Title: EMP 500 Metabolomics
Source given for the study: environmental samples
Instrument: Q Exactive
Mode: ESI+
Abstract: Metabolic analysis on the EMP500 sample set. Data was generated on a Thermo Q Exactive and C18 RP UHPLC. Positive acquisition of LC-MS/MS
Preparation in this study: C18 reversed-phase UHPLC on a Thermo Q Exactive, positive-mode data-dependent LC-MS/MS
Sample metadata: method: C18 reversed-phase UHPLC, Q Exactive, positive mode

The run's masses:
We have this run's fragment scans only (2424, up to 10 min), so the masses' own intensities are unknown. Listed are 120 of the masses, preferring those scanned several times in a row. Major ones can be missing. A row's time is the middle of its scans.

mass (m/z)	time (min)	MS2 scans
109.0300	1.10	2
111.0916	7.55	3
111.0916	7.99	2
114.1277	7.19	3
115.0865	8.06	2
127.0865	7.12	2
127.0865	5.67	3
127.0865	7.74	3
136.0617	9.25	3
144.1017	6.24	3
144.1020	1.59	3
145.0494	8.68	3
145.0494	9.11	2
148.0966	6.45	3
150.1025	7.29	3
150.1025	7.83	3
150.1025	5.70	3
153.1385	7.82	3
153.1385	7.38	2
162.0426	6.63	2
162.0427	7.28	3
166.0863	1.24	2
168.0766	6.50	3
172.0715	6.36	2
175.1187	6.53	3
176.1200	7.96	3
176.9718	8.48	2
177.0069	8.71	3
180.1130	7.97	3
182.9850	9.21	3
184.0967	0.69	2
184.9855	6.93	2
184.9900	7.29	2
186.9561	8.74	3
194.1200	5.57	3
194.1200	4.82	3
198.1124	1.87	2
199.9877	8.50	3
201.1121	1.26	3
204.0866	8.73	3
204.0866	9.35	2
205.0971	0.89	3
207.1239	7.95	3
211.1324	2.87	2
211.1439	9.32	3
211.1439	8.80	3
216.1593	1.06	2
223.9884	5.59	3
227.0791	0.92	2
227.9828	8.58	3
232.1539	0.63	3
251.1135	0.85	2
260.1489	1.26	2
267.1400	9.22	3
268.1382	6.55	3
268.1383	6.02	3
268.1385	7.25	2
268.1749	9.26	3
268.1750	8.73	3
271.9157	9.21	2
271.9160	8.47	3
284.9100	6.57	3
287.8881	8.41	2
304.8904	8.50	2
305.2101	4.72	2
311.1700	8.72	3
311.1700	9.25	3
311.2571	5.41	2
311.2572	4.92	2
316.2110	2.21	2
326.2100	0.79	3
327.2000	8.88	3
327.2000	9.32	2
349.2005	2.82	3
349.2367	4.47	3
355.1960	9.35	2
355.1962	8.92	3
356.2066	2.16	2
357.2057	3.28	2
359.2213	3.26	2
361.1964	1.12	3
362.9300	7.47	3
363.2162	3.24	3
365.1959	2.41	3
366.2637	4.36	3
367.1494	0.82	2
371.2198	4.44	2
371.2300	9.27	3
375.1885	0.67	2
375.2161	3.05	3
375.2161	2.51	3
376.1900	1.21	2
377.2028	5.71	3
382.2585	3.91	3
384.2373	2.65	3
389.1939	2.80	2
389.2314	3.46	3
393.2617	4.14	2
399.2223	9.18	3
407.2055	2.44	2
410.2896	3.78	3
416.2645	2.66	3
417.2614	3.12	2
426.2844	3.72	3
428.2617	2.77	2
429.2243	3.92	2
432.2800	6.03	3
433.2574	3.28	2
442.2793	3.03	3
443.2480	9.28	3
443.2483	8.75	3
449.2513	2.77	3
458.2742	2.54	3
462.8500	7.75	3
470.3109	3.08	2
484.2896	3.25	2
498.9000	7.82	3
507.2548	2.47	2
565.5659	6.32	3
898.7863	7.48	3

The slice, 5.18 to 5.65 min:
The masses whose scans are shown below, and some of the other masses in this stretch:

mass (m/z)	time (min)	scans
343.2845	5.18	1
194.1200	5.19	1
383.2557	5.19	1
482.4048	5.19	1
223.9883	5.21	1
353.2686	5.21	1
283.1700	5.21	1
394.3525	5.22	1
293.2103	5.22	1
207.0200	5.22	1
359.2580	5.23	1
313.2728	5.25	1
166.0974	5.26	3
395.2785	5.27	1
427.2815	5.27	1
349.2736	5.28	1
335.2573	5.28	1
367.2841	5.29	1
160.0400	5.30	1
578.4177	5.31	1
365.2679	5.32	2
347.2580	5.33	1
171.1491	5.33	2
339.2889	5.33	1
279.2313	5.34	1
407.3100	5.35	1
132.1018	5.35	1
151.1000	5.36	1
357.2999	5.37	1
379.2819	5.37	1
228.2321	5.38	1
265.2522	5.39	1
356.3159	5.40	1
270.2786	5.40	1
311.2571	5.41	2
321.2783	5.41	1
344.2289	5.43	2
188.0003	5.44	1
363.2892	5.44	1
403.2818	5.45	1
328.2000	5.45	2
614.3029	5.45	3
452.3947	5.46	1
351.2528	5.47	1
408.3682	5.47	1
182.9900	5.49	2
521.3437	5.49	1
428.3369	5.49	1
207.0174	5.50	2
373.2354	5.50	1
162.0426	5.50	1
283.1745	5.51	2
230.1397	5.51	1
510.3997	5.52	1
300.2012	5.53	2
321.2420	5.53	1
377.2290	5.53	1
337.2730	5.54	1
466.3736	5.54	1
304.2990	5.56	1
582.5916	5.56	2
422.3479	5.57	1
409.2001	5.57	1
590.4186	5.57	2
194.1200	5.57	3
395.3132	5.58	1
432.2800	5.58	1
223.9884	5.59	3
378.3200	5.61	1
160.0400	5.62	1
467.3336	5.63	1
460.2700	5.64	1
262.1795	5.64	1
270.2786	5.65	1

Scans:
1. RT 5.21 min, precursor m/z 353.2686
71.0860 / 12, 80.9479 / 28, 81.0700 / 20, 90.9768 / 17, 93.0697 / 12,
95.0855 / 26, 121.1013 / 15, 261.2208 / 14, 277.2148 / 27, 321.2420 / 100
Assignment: Peaks explained: 321.2420 C20H33O3+, 277.2148 C18H29O2+, 261.2208 C18H29O+, 121.1013 C9H13+, 95.0855 C7H11+, 81.0700 C6H9+. Ion formula C21H37O4+; adduct and structure open. Confidence 1.00.

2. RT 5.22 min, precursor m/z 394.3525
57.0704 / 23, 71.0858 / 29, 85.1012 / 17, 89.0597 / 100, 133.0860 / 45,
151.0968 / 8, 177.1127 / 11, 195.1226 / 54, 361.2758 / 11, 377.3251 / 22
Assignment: Ion C21H48NO5+, likely [M+NH4]+ of C21H44O5; structure open. Confidence 0.96. Class: Organooxygen compounds.

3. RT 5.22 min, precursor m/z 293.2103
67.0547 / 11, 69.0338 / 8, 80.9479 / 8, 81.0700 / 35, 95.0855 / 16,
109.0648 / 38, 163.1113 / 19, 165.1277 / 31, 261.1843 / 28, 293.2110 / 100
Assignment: Ion formula C18H29O3+; adduct and structure open. Confidence 0.99.

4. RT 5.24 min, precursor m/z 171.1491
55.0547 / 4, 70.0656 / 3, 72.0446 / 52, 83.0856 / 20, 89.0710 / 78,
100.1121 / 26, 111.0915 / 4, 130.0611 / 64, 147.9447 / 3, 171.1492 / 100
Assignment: Peaks explained: 89.0710 C3H9N2O+, 72.0446 C3H6NO+. Ion C9H19N2O+, likely [M+H]+ of C9H18N2O; structure open. Confidence 0.92.

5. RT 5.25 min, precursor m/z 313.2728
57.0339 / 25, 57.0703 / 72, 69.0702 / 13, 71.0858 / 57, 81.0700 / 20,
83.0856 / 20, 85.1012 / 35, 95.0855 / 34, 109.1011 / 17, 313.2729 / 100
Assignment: Ion formula C19H37O3+; adduct and structure open. Confidence 1.00. Class: Glycerolipids.

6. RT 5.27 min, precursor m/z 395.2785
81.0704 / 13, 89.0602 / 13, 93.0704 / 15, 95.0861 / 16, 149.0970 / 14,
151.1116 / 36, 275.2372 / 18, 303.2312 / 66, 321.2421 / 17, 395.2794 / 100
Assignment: Ion C23H39O5+, likely [M+H]+ of C23H38O5; structure open. Confidence 0.70.

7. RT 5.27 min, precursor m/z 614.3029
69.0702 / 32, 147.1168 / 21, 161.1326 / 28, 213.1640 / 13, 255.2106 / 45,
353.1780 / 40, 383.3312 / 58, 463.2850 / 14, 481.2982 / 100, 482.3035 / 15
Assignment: Assigned ions: 481.2982 C23H45O10+, 255.2106 C19H27+, 161.1326 C12H17+, 69.0702 C5H9+. Ion C27H52NO10S2+, likely [M+NH4]+ of C27H48O10S2; structure open. Confidence 0.90. Class: Steroids and steroid derivatives.

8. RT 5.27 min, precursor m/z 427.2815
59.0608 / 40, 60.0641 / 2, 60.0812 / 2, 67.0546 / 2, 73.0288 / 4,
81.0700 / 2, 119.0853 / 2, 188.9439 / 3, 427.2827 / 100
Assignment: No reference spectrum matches. Formula: undetermined. Small ions: 73.0288 C3H5O2+, 59.0608 C2H7N2+.

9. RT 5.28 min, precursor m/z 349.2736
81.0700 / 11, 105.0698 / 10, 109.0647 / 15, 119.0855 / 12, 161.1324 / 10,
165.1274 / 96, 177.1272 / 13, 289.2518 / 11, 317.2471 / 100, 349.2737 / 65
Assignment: Ion formula C22H37O3+; adduct and structure open. Confidence 0.99.

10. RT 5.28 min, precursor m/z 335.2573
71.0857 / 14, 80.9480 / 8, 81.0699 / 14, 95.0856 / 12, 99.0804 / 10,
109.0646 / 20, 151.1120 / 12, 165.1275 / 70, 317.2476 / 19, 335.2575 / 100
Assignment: Assigned ions: 317.2476 C21H33O2+, 165.1275 C11H17O+, 109.0646 C7H9O+. Ion formula C21H35O3+; adduct and structure open. Confidence 0.99.

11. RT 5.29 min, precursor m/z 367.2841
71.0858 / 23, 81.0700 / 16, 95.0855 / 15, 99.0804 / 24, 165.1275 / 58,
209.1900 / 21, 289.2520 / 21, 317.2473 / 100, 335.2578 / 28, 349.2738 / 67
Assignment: Ion formula C22H39O4+; adduct and structure open. Confidence 0.99.

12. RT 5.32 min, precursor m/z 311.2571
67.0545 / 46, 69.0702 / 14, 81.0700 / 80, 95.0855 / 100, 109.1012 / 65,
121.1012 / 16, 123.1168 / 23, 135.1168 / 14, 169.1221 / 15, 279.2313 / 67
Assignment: Fragment formulas: 95.0855 C7H11+, 81.0700 C6H9+. Ion formula C19H35O3+; adduct and structure open. Confidence 1.00. Class: Fatty Acyls.

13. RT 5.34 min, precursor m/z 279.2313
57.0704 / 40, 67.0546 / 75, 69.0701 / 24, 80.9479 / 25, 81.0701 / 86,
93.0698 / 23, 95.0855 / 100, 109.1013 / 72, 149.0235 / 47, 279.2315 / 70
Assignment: Ion formula C18H31O2+; adduct and structure open. Confidence 1.00. Class: Fatty Acyls.

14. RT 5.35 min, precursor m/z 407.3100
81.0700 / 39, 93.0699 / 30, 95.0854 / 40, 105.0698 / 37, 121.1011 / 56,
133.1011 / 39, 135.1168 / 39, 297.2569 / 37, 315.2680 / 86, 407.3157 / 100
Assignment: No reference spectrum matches. Formula: undetermined. Small ions: 135.1168 C10H15+, 133.1011 C10H13+, 121.1011 C9H13+, 95.0854 C7H11+, 81.0700 C6H9+.

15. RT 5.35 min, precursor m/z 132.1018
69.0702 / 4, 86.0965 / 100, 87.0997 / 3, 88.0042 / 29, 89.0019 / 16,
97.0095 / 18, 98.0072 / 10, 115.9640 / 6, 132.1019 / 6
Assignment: Assigned product ions: 86.0965 C5H12N+, 69.0702 C5H9+. Ion C6H14NO2+, likely [M+H]+ of C6H13NO2; structure open. Confidence 1.00. Class: Carboxylic acids and derivatives.
Ranked candidates for C6H13NO2 [M+H]+: 13% Leucine, CC(C)CC(N)C(=O)O; 6% Isoleucine, CCC(C)C(N)C(=O)O; 4% Norleucine, CCCCC(N)C(=O)O; 77% something else

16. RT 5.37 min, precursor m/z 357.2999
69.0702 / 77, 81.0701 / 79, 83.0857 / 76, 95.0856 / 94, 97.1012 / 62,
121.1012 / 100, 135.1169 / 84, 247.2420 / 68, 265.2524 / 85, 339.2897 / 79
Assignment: Lipid MG 18:1 (C21H40O4, [M+H]+), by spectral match. Double-bond position and branching are not determined. Compound class: monoacylglycerol.

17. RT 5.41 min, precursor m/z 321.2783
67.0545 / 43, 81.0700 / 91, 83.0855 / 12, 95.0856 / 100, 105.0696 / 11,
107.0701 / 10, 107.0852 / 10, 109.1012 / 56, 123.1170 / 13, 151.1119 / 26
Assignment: Appears at about the same time as scan 16, and the two masses fit one molecule, C21H40O4, as [M+H]+ there and [M+H-2H2O]+ here. Going by this scan only: Assigned product ions: 109.1012 C8H13+, 95.0856 C7H11+, 81.0700 C6H9+. Tentatively the lipid FA 20:2;O methyl ester (C21H38O3, [M+H-H2O]+). Confidence 0.80.

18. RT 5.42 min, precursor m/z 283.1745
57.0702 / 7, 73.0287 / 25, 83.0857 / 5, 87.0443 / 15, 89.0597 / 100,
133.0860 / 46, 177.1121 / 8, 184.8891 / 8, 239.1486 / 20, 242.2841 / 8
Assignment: Assigned product ions: 239.1486 C10H23O6+, 133.0860 C6H13O3+, 89.0597 C4H9O2+. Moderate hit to Hexaethylene glycol, OCCOCCOCCOCCOCCOCCO; C12H26O7 as [M+H]+. The formula is firmer than the structure. Class: Organooxygen compounds.

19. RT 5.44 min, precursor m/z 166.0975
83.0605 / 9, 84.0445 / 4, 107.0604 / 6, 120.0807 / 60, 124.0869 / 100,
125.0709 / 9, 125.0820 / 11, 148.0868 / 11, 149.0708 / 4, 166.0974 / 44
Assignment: Peaks explained: 148.0868 C8H10N3+, 125.0709 C6H9N2O+, 124.0869 C6H10N3+. Ion formula C8H12N3O+; adduct and structure open. Confidence 0.99.

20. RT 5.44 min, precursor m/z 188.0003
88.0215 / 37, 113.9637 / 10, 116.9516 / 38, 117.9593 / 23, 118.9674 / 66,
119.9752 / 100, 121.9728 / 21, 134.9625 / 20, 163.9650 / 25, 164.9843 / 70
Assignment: Reads as inorganic or metal-containing ion. Confidence 0.80.

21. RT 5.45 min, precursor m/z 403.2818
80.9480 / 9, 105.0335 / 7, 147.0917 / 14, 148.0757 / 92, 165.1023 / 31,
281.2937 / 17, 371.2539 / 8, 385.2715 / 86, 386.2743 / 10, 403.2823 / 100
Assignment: Best ion formula, uncertain: C25H39O4+. A better scan would help confirm this.

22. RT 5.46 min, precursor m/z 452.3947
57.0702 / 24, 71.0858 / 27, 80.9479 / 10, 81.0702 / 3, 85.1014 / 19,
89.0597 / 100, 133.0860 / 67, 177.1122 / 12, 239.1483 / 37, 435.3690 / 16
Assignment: [M+NH4]+ of C24H50O6; a weak lead is CCCCCCCCCCCCCCOCCOCCOCCOCCOCCO or something close to it. Confidence 0.54. Class: Organooxygen compounds.

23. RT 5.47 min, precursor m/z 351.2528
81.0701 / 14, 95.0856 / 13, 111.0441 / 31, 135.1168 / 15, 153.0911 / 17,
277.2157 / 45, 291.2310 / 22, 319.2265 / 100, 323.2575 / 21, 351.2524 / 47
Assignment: Ion formula C21H35O4+; adduct and structure open. Confidence 1.00.

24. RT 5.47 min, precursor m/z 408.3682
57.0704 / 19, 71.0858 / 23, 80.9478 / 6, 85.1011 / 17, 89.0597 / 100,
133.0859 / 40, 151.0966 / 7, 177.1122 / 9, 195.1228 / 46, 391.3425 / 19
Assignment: Assigned ions: 195.1228 C8H19O5+, 71.0858 C5H11+. [M+NH4]+ of C22H46O5; a weak lead is 2-[2-[2-(2-tetradecoxyethoxy)ethoxy]ethoxy]ethanol, CCCCCCCCCCCCCCOCCOCCOCCOCCO or something close to it. Confidence 0.69. Class: Organooxygen compounds.

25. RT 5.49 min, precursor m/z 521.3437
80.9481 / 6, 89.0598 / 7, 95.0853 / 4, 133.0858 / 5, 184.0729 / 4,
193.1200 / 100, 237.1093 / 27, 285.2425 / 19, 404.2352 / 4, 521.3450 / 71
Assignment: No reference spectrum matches. Ranked ion formulas (unconfirmed): C28H50NaO7+, score 0.48. Small ions: 89.0598 C4H9O2+.

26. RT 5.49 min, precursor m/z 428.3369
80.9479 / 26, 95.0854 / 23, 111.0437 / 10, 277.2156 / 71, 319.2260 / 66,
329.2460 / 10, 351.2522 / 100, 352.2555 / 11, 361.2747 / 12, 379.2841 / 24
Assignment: Best ion formula, uncertain: C24H46NO5+. Much of the strong signal is not assigned to this ion.

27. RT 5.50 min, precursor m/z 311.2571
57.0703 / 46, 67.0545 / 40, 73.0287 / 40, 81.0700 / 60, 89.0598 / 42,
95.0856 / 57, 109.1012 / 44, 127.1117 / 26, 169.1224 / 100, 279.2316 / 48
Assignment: Probably FA 18:2;O methyl ester, C19H34O3, as [M+H]+. Confidence 0.75.

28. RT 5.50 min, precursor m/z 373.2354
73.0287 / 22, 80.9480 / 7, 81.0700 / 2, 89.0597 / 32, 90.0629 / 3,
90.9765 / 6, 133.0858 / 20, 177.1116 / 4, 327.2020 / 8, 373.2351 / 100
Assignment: Ion C23H33O4+, likely [M+H]+ of C23H32O4; structure open. A better scan would help confirm this. Confidence 0.75.

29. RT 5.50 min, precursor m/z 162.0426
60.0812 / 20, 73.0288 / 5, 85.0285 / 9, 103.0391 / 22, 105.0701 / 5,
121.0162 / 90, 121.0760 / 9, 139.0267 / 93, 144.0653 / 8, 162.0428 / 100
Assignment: Probably not a sample metabolite as such: calcium adduct ion, CaC2H10N4O2+. Confidence 0.67.

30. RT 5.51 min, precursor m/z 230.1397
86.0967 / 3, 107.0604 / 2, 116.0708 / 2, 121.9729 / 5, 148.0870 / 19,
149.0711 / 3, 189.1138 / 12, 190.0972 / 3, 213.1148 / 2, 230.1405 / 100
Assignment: Peaks explained: 189.1138 C10H13N4+, 148.0870 C8H10N3+, 107.0604 C6H7N2+, 86.0967 C5H12N+. Ion formula C12H16N5+; adduct and structure open. Confidence 0.94.

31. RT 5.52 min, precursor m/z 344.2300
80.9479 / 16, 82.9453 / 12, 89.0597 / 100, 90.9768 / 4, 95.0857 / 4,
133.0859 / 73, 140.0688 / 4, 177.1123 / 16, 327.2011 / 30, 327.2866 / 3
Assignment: Fragments: 327.2011 C14H31O8+, 177.1123 C8H17O4+, 133.0859 C6H13O3+, 89.0597 C4H9O2+. [M+NH4]+ of C14H30O8: heptaethylene glycol, OCCOCCOCCOCCOCCOCCOCCO. Confidence 0.93. Class: Organooxygen compounds.
Ranked candidates for C14H30O8 [M+NH4]+: 93% heptaethylene glycol, OCCOCCOCCOCCOCCOCCOCCO; 7% something else

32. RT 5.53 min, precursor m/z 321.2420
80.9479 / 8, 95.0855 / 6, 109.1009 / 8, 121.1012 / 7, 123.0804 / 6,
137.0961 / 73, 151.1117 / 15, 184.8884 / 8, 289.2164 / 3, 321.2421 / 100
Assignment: Ion formula C20H33O3+; adduct and structure open. Confidence 1.00.

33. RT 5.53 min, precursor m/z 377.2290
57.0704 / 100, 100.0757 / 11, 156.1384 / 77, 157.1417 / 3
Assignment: Best ion formula, uncertain: C20H34NaO5+. Another ion of the same compound would help confirm this. Confidence 0.76.

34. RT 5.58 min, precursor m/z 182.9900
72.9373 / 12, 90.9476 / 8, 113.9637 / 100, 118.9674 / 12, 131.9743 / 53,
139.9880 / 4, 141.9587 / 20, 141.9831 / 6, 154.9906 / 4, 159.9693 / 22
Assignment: Reads as inorganic or metal-containing ion. Confidence 0.80.

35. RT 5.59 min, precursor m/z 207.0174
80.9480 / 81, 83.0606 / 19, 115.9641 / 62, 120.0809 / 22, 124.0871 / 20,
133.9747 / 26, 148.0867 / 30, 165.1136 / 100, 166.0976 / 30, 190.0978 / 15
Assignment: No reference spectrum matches. Formula: undetermined. Small ions: 83.0606 C4H7N2+.

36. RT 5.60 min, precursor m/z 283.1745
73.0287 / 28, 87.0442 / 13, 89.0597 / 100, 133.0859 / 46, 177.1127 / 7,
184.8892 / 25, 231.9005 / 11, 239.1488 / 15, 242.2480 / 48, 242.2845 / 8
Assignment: Fragment formulas: 133.0859 C6H13O3+, 89.0597 C4H9O2+. Tentatively Hexaethylene glycol, OCCOCCOCCOCCOCCOCCO (C12H26O7, [M+H]+). Confidence 0.58. Class: Organooxygen compounds.
Ranked candidates for C12H26O7 [M+H]+: 58% Hexaethylene glycol, OCCOCCOCCOCCOCCOCCO; 42% something else

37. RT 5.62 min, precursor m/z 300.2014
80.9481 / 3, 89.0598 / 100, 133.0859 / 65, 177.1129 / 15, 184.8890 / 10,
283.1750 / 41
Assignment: Fragments: 283.1750 C12H27O7+, 133.0859 C6H13O3+, 89.0598 C4H9O2+. [M+NH4]+ of C12H26O7: Hexaethylene glycol, OCCOCCOCCOCCOCCOCCO. Confidence 0.94. Class: Organooxygen compounds.
Ranked candidates for C12H26O7 [M+NH4]+: 94% Hexaethylene glycol, OCCOCCOCCOCCOCCOCCO; 6% something else

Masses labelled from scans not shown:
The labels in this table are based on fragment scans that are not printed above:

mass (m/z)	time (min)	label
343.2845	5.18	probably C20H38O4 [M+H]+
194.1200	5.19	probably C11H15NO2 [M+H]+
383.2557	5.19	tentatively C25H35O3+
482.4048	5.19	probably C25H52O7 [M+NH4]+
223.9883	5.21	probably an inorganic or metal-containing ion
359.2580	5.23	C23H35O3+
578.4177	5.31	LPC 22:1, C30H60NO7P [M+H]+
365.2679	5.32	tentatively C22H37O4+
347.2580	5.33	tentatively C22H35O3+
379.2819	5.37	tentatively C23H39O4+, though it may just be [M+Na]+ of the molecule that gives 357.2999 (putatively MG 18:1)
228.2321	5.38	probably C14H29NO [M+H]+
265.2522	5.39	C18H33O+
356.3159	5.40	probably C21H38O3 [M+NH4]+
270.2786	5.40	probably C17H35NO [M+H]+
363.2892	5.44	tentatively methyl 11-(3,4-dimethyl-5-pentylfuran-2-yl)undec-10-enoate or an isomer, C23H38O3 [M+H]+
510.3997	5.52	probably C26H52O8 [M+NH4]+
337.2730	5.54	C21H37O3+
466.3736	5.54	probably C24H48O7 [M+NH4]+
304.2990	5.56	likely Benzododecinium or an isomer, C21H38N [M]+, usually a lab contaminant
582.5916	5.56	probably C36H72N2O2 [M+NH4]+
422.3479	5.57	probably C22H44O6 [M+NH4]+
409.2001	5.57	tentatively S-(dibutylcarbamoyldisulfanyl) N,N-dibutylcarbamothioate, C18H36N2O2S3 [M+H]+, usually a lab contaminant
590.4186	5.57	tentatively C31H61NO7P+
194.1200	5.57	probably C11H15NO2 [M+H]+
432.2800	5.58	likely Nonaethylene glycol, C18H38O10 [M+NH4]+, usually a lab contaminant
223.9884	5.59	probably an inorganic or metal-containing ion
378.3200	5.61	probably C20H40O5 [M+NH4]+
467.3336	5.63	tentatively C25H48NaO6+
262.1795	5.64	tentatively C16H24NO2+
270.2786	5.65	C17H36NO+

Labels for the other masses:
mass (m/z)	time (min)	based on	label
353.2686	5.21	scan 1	C21H37O4+
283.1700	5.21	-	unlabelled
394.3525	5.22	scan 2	probably C21H44O5 [M+NH4]+
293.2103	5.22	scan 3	C18H29O3+
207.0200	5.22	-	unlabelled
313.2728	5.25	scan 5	C19H37O3+
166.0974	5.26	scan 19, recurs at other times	C8H12N3O+ (perhaps background, or a peak's tail)
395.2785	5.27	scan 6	probably C23H38O5 [M+H]+
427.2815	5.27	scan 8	unlabelled
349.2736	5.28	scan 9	C22H37O3+
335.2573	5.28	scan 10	C21H35O3+
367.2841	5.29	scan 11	C22H39O4+
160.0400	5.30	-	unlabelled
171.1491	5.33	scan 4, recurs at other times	probably C9H18N2O [M+H]+ (perhaps background, or a peak's tail)
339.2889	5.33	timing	probably [M+H-H2O]+ of the molecule that gives 357.2999 (putatively MG 18:1)
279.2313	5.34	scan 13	C18H31O2+
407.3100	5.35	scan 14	unlabelled
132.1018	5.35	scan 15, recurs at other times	probably C6H13NO2 [M+H]+ (perhaps background, or a peak's tail)
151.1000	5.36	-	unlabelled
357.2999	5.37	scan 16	putatively MG 18:1, C21H40O4 [M+H]+
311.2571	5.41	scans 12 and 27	likely FA 18:2;O methyl ester, C19H34O3 [M+H]+
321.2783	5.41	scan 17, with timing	tentatively FA 20:2;O methyl ester, C21H38O3 [M+H-H2O]+, though it may just be [M+H-2H2O]+ of the molecule that gives 357.2999 (putatively MG 18:1)
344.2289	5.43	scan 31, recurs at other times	heptaethylene glycol, C14H30O8 [M+NH4]+, usually a lab contaminant (perhaps background, or a peak's tail)
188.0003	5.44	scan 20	probably an inorganic or metal-containing ion
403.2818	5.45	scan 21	tentatively C25H39O4+
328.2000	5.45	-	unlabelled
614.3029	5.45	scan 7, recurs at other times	probably C27H48O10S2 [M+NH4]+ (perhaps background, or a peak's tail)
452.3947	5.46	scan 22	tentatively CCCCCCCCCCCCCCOCCOCCOCCOCCOCCO or an isomer, C24H50O6 [M+NH4]+, usually a lab contaminant
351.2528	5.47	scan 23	C21H35O4+
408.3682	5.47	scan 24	tentatively 2-[2-[2-(2-tetradecoxyethoxy)ethoxy]ethoxy]ethanol or an isomer, C22H46O5 [M+NH4]+, usually a lab contaminant
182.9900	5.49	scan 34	probably an inorganic or metal-containing ion
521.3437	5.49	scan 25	unlabelled
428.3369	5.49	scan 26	tentatively C24H46NO5+ (the spectrum may be mixed)
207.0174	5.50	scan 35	unlabelled
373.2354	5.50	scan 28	probably C23H32O4 [M+H]+
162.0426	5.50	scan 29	probably a calcium adduct ion
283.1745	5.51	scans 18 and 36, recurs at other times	tentatively Hexaethylene glycol or an isomer, C12H26O7 [M+H]+, usually a lab contaminant (perhaps background, or a peak's tail)
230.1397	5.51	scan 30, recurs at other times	C12H16N5+ (perhaps background, or a peak's tail)
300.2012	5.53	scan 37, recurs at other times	Hexaethylene glycol, C12H26O7 [M+NH4]+, usually a lab contaminant (perhaps background, or a peak's tail)
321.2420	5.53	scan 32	C20H33O3+
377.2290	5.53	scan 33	tentatively C20H34NaO5+
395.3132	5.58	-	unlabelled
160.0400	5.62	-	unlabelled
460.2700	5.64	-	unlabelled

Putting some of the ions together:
- At 5.37 min, 2 masses probably come from one molecule, putatively MG 18:1 (C21H40O4): 357.2999 [M+H]+ and 339.2889 [M+H-H2O]+.